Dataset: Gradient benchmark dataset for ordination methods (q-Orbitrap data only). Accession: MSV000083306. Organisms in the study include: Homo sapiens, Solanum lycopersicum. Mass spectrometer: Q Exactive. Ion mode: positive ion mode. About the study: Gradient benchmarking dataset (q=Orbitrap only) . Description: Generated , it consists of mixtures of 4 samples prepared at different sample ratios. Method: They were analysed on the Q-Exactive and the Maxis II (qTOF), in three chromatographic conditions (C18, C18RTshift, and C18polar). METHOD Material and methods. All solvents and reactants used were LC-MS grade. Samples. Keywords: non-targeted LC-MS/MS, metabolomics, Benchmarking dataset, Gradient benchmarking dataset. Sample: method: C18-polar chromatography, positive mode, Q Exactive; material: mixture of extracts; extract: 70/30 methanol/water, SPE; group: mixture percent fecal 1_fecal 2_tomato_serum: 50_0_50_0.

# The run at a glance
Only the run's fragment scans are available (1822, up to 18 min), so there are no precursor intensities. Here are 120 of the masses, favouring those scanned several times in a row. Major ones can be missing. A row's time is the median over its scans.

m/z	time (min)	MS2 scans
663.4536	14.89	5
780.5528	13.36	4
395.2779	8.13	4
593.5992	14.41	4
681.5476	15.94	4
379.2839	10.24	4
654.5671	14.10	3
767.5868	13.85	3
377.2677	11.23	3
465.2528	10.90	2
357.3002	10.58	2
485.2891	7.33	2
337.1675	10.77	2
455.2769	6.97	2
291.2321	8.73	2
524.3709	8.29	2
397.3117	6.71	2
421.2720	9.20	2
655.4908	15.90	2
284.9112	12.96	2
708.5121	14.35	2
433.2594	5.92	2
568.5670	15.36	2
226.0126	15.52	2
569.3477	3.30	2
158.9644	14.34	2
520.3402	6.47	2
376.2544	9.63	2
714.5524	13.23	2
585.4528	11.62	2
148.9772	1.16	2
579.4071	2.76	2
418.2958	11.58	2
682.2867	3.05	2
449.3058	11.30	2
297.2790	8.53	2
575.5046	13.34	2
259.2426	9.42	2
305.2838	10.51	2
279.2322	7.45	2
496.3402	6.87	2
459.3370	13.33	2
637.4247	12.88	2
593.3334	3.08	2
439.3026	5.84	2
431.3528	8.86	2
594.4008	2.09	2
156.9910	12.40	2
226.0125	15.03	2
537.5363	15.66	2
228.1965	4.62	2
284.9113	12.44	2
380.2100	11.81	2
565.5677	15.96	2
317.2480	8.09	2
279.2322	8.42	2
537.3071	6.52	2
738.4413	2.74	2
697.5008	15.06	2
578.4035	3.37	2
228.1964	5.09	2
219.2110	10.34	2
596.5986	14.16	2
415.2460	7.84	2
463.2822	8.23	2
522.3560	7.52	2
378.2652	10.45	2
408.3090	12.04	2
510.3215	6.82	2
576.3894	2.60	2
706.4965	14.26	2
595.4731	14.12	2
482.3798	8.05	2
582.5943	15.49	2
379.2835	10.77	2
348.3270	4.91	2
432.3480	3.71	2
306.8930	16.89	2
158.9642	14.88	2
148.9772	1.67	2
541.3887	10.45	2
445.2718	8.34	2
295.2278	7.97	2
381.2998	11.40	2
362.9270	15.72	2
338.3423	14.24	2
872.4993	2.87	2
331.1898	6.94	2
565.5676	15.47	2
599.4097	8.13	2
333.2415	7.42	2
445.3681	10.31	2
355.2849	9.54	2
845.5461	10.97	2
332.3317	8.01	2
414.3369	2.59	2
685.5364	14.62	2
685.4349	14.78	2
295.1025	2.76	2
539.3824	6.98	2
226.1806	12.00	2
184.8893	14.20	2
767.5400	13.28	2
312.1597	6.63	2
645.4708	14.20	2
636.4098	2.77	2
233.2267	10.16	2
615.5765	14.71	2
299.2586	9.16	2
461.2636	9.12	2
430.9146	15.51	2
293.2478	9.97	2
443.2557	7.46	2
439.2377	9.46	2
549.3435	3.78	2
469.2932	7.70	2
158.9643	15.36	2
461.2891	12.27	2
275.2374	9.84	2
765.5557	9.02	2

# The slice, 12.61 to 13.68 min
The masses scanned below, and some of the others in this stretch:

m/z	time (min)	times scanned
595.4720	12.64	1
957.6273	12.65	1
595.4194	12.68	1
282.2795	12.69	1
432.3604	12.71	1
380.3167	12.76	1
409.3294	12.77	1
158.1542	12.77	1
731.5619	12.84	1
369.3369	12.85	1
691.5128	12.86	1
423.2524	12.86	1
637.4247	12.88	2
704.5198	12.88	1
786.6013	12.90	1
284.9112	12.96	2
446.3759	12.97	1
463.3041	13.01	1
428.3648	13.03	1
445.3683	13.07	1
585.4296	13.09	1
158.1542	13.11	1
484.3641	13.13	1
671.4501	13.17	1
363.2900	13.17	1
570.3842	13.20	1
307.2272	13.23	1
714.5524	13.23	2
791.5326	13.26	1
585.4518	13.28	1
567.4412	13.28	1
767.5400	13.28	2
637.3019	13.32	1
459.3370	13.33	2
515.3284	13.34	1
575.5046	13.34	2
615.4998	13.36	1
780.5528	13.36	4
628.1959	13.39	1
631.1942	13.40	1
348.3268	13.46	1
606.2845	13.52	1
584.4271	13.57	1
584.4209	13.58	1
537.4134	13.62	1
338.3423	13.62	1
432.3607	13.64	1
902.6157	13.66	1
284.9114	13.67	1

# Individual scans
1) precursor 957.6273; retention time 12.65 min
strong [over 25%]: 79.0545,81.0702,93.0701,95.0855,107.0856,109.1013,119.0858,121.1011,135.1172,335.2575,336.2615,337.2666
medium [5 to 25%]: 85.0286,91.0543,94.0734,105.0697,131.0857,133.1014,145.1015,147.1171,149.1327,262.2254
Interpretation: By mass alone: 149.1327 C11H17+, 147.1171 C11H15+, 145.1015 C11H13+, 135.1172 C10H15+, 133.1014 C10H13+, 131.0857 C10H11+, 119.0858 C9H11+, 109.1013 C8H13+, 107.0856 C8H11+, 105.0697 C8H9+, 95.0855 C7H11+, 93.0701 C7H9+, 91.0543 C7H7+, 85.0286 C4H5O2+, 81.0702 C6H9+, 79.0545 C6H7+. Possible markers: 91.0543 (benzyl or tropylium). Formula: undetermined. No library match.

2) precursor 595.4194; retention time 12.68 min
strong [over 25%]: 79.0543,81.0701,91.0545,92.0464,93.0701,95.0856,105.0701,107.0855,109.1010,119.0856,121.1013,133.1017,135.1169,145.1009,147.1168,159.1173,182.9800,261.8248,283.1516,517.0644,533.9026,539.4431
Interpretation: Tentative composition C32H60NaO8+. (p = 0.52).
Fragment ions: 79.0543 C6H7+; 81.0701 C6H9+; 91.0545 C7H7+; 93.0701 C7H9+; 95.0856 C7H11+; 105.0701 C8H9+; 107.0855 C8H11+; 109.1010 C8H13+; 119.0856 C9H11+; 133.1017 C10H13+; 135.1169 C10H15+; 145.1009 C11H13+; 147.1168 C11H15+; 159.1173 C12H15+; 283.1516 C13H24NaO5+

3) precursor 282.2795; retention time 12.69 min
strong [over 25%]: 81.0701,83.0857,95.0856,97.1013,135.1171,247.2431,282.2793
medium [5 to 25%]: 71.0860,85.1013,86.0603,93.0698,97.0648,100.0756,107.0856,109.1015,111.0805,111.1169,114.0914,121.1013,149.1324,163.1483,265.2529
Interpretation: A weak lead: FA 18:1 amide, C18H35NO, [M+H]+. (p = 0.52).
Fragment ions: 71.0860 C5H11+; 81.0701 C6H9+; 83.0857 C6H11+; 85.1013 C6H13+; 86.0603 C4H8NO+; 93.0698 C7H9+; 95.0856 C7H11+; 97.0648 C6H9O+; 97.1013 C7H13+; 100.0756 C5H10NO+; 107.0856 C8H11+; 109.1015 C8H13+; 111.0805 C7H11O+; 111.1169 C8H15+; 114.0914 C6H12NO+; 135.1171 C10H15+; 149.1324 C11H17+; 247.2431 C18H31+ loss of H2O + NH3; 265.2529 C18H33O+ loss of NH3; 282.2793 precursor

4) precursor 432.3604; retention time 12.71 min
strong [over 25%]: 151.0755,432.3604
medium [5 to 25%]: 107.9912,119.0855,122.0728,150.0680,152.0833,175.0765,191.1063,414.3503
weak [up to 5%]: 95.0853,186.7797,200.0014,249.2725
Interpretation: Neutral losses: H2O to 414.3503. By mass alone: 151.0755 C9H11O2+, 119.0855 C9H11+. Candidate ion formulas, none certain: C24H51NO3P+, score 0.36; C26H46N3O2+, score 0.08. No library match.

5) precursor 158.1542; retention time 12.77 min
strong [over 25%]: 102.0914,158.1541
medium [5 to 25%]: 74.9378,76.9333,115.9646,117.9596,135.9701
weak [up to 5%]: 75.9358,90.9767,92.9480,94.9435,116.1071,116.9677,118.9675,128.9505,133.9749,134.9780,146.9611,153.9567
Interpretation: Ion C9H20NO+, likely [M+H]+ of C9H19NO; structure open. (p = 0.89).
Fragment ions: 102.0914 C5H12NO+ loss of C4H8; 158.1541 precursor

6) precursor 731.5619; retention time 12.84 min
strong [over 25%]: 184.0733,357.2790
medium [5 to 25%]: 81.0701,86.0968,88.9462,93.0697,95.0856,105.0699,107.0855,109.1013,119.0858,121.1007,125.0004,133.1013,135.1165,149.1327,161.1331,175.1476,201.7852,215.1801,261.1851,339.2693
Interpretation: By mass alone: 161.1331 C12H17+, 149.1327 C11H17+, 135.1165 C10H15+, 133.1013 C10H13+, 119.0858 C9H11+, 109.1013 C8H13+, 107.0855 C8H11+, 105.0699 C8H9+, 95.0856 C7H11+, 93.0697 C7H9+, 86.0968 C5H12N+, 81.0701 C6H9+. Formula: undetermined. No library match.

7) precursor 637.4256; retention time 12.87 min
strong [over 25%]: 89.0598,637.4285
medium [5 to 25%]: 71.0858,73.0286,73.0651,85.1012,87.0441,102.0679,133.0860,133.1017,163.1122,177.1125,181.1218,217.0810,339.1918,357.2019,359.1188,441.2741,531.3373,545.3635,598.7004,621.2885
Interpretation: By mass alone: 163.1122 C11H15O+, 133.1017 C10H13+, 133.0860 C6H13O3+, 89.0598 C4H9O2+, 87.0441 C4H7O2+, 85.1012 C6H13+, 73.0651 C4H9O+, 73.0286 C3H5O2+, 71.0858 C5H11+. Possible markers: 133.0860 (polyethylene glycol unit), 89.0598 (polyethylene glycol unit). Formula: undetermined. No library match.

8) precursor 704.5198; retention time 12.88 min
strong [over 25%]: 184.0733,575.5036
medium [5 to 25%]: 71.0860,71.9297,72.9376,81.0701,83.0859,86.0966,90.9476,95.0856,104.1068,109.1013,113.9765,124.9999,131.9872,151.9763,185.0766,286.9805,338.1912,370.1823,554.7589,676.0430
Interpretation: By mass alone: 109.1013 C8H13+, 104.1068 C5H14NO+, 95.0856 C7H11+, 86.0966 C5H12N+, 83.0859 C6H11+, 81.0701 C6H9+, 71.0860 C5H11+. Formula: undetermined. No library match.

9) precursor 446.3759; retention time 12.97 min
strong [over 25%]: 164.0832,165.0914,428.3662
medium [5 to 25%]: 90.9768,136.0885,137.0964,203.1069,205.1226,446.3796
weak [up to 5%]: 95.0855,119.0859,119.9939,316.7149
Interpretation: Neutral losses: H2O to 428.3662. By mass alone: 165.0914 C10H13O2+, 137.0964 C9H13O+. Candidate ion formulas, none certain: C25H53NO3P+, score 0.25. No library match.

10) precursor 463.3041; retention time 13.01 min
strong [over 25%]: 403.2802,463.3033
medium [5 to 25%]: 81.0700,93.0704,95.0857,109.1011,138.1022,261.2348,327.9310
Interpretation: Composition C25H44NaO6+; not identified further. (p = 0.98).
Fragment ions: 81.0700 C6H9+; 93.0704 C7H9+; 95.0857 C7H11+; 109.1011 C8H13+; 463.3033 precursor

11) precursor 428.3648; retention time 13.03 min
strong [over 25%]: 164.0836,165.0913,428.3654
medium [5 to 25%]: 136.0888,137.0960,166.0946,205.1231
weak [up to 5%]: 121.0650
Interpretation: By mass alone: 165.0913 C10H13O2+, 137.0960 C9H13O+. Formula: undetermined. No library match.

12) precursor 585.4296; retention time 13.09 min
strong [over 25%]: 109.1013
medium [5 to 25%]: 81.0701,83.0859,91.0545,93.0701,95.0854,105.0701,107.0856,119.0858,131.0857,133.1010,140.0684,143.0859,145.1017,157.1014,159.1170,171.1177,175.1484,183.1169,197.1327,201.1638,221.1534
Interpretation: Tentatively Antheraxanthin, CC(C=CC=C(C)C=CC1=C(C)CC(O)CC1(C)C)=CC=CC=C(C)C=CC=C(C)C=CC12OC1(C)CC(O)CC2(C)C or a related isomer (C40H56O3, [M+H]+). (p = 0.63). Class: Prenol lipids.
Fragment ions: 81.0701 C6H9+; 83.0859 C6H11+; 91.0545 C7H7+; 93.0701 C7H9+; 95.0854 C7H11+; 105.0701 C8H9+; 107.0856 C8H11+; 109.1013 C8H13+; 119.0858 C9H11+; 131.0857 C10H11+; 133.1010 C10H13+; 143.0859 C11H11+; 145.1017 C11H13+; 157.1014 C12H13+; 159.1170 C12H15+; 171.1177 C13H15+; 175.1484 C13H19+; 183.1169 C14H15+; 197.1327 C15H17+; 201.1638 C15H21+; 221.1534 C14H21O2+

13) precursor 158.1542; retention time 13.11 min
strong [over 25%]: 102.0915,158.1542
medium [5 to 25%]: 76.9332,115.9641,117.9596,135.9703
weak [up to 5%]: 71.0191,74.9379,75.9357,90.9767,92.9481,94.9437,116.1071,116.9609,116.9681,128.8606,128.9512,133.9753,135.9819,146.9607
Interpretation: Ion C9H20NO+, likely [M+H]+ of C9H19NO; structure open. (p = 0.89).
Fragment ions: 102.0915 C5H12NO+ loss of C4H8; 158.1542 precursor

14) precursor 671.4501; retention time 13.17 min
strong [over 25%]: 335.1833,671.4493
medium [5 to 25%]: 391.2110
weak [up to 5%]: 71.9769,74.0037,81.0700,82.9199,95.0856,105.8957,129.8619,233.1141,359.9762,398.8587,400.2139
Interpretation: Tentative composition C38H64NaO8+. (p = 0.90).
Fragment ions: 81.0700 C6H9+; 95.0856 C7H11+; 233.1141 C12H18NaO3+; 335.1833 C17H28NaO5+; 391.2110 C22H31O6+; 671.4493 precursor

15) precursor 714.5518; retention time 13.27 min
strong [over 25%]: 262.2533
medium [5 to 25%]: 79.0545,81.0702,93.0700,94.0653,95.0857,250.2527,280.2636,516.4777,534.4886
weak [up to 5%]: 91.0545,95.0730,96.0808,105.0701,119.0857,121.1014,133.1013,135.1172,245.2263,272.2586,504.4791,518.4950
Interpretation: Ion C40H76NO9+, likely [M+H]+ of C40H75NO9; structure open. (p = 0.98). Class: Sphingolipids.
Fragment ions: 79.0545 C6H7+; 81.0702 C6H9+; 91.0545 C7H7+; 93.0700 C7H9+; 94.0653 C6H8N+; 95.0857 C7H11+; 119.0857 C9H11+; 133.1013 C10H13+; 245.2263 C18H29+; 250.2527 C17H32N+; 262.2533 C18H32N+; 272.2586 C16H34NO2+; 280.2636 C18H34NO+; 516.4777 C34H62NO2+; 534.4886 C34H64NO3+

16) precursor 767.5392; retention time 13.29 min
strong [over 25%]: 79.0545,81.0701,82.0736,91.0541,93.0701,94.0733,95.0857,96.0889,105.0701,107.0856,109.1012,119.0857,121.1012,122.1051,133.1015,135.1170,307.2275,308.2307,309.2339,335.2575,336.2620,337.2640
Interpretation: By mass alone: 135.1170 C10H15+, 133.1015 C10H13+, 119.0857 C9H11+, 109.1012 C8H13+, 107.0856 C8H11+, 105.0701 C8H9+, 95.0857 C7H11+, 93.0701 C7H9+, 91.0541 C7H7+, 81.0701 C6H9+, 79.0545 C6H7+. Possible markers: 91.0541 (benzyl or tropylium). Formula: undetermined. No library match.

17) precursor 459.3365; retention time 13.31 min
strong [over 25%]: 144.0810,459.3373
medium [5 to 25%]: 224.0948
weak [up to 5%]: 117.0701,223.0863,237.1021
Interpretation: By mass alone: 144.0810 C10H10N+. Candidate ion formulas, none certain: C31H43N2O+, score 0.35. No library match.

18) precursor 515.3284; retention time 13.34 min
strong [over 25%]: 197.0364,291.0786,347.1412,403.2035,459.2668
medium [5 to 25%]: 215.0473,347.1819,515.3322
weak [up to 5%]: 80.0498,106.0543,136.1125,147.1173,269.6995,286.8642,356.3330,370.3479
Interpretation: Ion C31H48O4P+, likely [M+H]+ of C31H47O4P; structure open. (p = 0.81).
Fragment ions: 147.1173 C11H15+; 197.0364 C9H10O3P+; 215.0473 C9H12O4P+; 291.0786 C15H16O4P+; 347.1412 C19H24O4P+; 403.2035 C23H32O4P+; 459.2668 C27H40O4P+ loss of C4H8; 515.3322 precursor

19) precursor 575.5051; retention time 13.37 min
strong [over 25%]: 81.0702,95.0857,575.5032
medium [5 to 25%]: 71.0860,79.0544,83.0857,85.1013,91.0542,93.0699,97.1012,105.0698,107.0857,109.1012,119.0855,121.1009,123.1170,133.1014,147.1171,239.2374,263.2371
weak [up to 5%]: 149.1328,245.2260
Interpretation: Tentative composition C37H67O4+. The call may need more than this one scan. (p = 0.73).
Fragment ions: 71.0860 C5H11+; 79.0544 C6H7+; 81.0702 C6H9+; 83.0857 C6H11+; 85.1013 C6H13+; 91.0542 C7H7+; 93.0699 C7H9+; 95.0857 C7H11+; 97.1012 C7H13+; 105.0698 C8H9+; 107.0857 C8H11+; 109.1012 C8H13+; 119.0855 C9H11+; 123.1170 C9H15+; 133.1014 C10H13+; 147.1171 C11H15+; 149.1328 C11H17+; 239.2374 C16H31O+; 245.2260 C18H29+; 263.2371 C18H31O+; 575.5032 precursor

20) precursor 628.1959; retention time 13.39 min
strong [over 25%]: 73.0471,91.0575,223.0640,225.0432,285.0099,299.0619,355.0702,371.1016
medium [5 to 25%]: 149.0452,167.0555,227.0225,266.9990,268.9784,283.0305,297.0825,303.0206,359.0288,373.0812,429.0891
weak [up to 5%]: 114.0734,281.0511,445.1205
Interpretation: Reads as siloxane background ion. (p = 0.95)

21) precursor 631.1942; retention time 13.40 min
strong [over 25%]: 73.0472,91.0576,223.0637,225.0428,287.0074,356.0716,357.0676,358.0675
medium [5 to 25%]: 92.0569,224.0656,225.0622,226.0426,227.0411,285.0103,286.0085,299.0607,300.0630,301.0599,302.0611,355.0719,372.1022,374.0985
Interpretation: Formula: undetermined. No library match.

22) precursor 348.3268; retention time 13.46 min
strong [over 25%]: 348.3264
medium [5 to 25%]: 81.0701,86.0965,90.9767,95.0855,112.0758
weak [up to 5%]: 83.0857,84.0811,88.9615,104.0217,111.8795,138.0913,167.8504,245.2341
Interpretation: By mass alone: 138.0913 C8H12NO+, 112.0758 C6H10NO+, 95.0855 C7H11+, 86.0965 C5H12N+, 84.0811 C5H10N+, 83.0857 C6H11+, 81.0701 C6H9+. Possible markers: 86.0965 (leucine or isoleucine immonium), 84.0811 (lysine or pipecolate immonium). Formula: undetermined. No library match.

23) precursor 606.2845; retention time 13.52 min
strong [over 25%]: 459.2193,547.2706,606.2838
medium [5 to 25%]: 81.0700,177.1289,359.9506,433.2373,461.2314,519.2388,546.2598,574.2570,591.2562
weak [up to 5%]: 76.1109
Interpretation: Neutral losses: CH4O to 574.2570. By mass alone: 81.0700 C6H9+. Formula: undetermined. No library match.

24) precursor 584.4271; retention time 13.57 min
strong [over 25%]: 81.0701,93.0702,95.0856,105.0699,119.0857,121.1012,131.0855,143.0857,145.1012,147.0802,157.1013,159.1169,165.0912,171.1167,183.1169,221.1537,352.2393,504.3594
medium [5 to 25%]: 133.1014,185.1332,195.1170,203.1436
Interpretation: By mass alone: 171.1167 C13H15+, 165.0912 C10H13O2+, 159.1169 C12H15+, 157.1013 C12H13+, 147.0802 C10H11O+, 145.1012 C11H13+, 143.0857 C11H11+, 133.1014 C10H13+, 131.0855 C10H11+, 119.0857 C9H11+, 105.0699 C8H9+, 95.0856 C7H11+, 93.0702 C7H9+, 81.0701 C6H9+. Formula: undetermined. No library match.

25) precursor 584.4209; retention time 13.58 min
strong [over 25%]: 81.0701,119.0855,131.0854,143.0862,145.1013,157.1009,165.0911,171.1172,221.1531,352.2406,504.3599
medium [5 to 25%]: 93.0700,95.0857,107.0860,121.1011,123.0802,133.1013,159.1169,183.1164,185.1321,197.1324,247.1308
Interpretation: By mass alone: 171.1172 C13H15+, 159.1169 C12H15+, 157.1009 C12H13+, 145.1013 C11H13+, 143.0862 C11H11+, 133.1013 C10H13+, 131.0854 C10H11+, 123.0802 C8H11O+, 119.0855 C9H11+, 107.0860 C8H11+, 95.0857 C7H11+, 93.0700 C7H9+, 81.0701 C6H9+. Formula: undetermined. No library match.

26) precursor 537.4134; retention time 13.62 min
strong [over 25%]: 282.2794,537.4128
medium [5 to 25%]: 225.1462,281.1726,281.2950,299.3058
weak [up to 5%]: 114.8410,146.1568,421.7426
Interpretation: Formula: undetermined. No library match.

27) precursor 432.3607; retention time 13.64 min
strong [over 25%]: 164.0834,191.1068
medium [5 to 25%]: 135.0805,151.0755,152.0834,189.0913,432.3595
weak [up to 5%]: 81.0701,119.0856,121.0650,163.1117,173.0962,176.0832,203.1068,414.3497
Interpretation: By mass alone: 151.0755 C9H11O2+, 135.0805 C9H11O+. Candidate ion formulas, none certain: C24H51NO3P+, score 0.44. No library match.

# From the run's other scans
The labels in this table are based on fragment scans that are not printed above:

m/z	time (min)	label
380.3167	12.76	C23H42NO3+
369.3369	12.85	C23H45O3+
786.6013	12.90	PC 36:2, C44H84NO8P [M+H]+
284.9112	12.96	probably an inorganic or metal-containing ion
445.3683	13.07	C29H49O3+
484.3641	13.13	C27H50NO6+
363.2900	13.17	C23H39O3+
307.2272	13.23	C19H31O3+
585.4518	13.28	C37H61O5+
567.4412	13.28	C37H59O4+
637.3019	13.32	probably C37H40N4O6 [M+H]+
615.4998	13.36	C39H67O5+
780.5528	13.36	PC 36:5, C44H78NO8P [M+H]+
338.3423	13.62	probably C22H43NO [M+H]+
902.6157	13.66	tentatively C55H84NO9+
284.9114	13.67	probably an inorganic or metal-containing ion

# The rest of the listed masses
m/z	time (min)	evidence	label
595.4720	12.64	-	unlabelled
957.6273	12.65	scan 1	unlabelled
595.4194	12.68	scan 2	tentatively C32H60NaO8+
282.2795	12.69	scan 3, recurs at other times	tentatively FA 18:1 amide, C18H35NO [M+H]+, usually a lab contaminant (perhaps background, or a peak's tail)
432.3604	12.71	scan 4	unlabelled
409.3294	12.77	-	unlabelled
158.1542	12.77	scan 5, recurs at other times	probably C9H19NO [M+H]+ (perhaps background, or a peak's tail)
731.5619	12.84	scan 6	unlabelled
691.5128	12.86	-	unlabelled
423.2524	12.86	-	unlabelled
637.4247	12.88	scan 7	unlabelled
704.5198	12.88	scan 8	unlabelled
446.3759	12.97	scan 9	unlabelled
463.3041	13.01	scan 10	C25H44NaO6+
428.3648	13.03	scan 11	unlabelled
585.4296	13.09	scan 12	tentatively Antheraxanthin or an isomer, C40H56O3 [M+H]+
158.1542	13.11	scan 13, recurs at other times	probably C9H19NO [M+H]+ (perhaps background, or a peak's tail)
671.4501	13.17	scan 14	tentatively C38H64NaO8+
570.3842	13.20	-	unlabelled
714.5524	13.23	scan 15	probably C40H75NO9 [M+H]+
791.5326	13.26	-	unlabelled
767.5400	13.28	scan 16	unlabelled
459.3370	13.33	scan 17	unlabelled
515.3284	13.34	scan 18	probably C31H47O4P [M+H]+
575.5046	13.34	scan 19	tentatively C37H67O4+
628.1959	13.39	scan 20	probably a siloxane background ion
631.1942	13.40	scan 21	unlabelled
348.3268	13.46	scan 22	unlabelled
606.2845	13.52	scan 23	unlabelled
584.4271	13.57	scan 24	unlabelled
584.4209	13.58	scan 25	unlabelled
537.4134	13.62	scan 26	unlabelled
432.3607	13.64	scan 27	unlabelled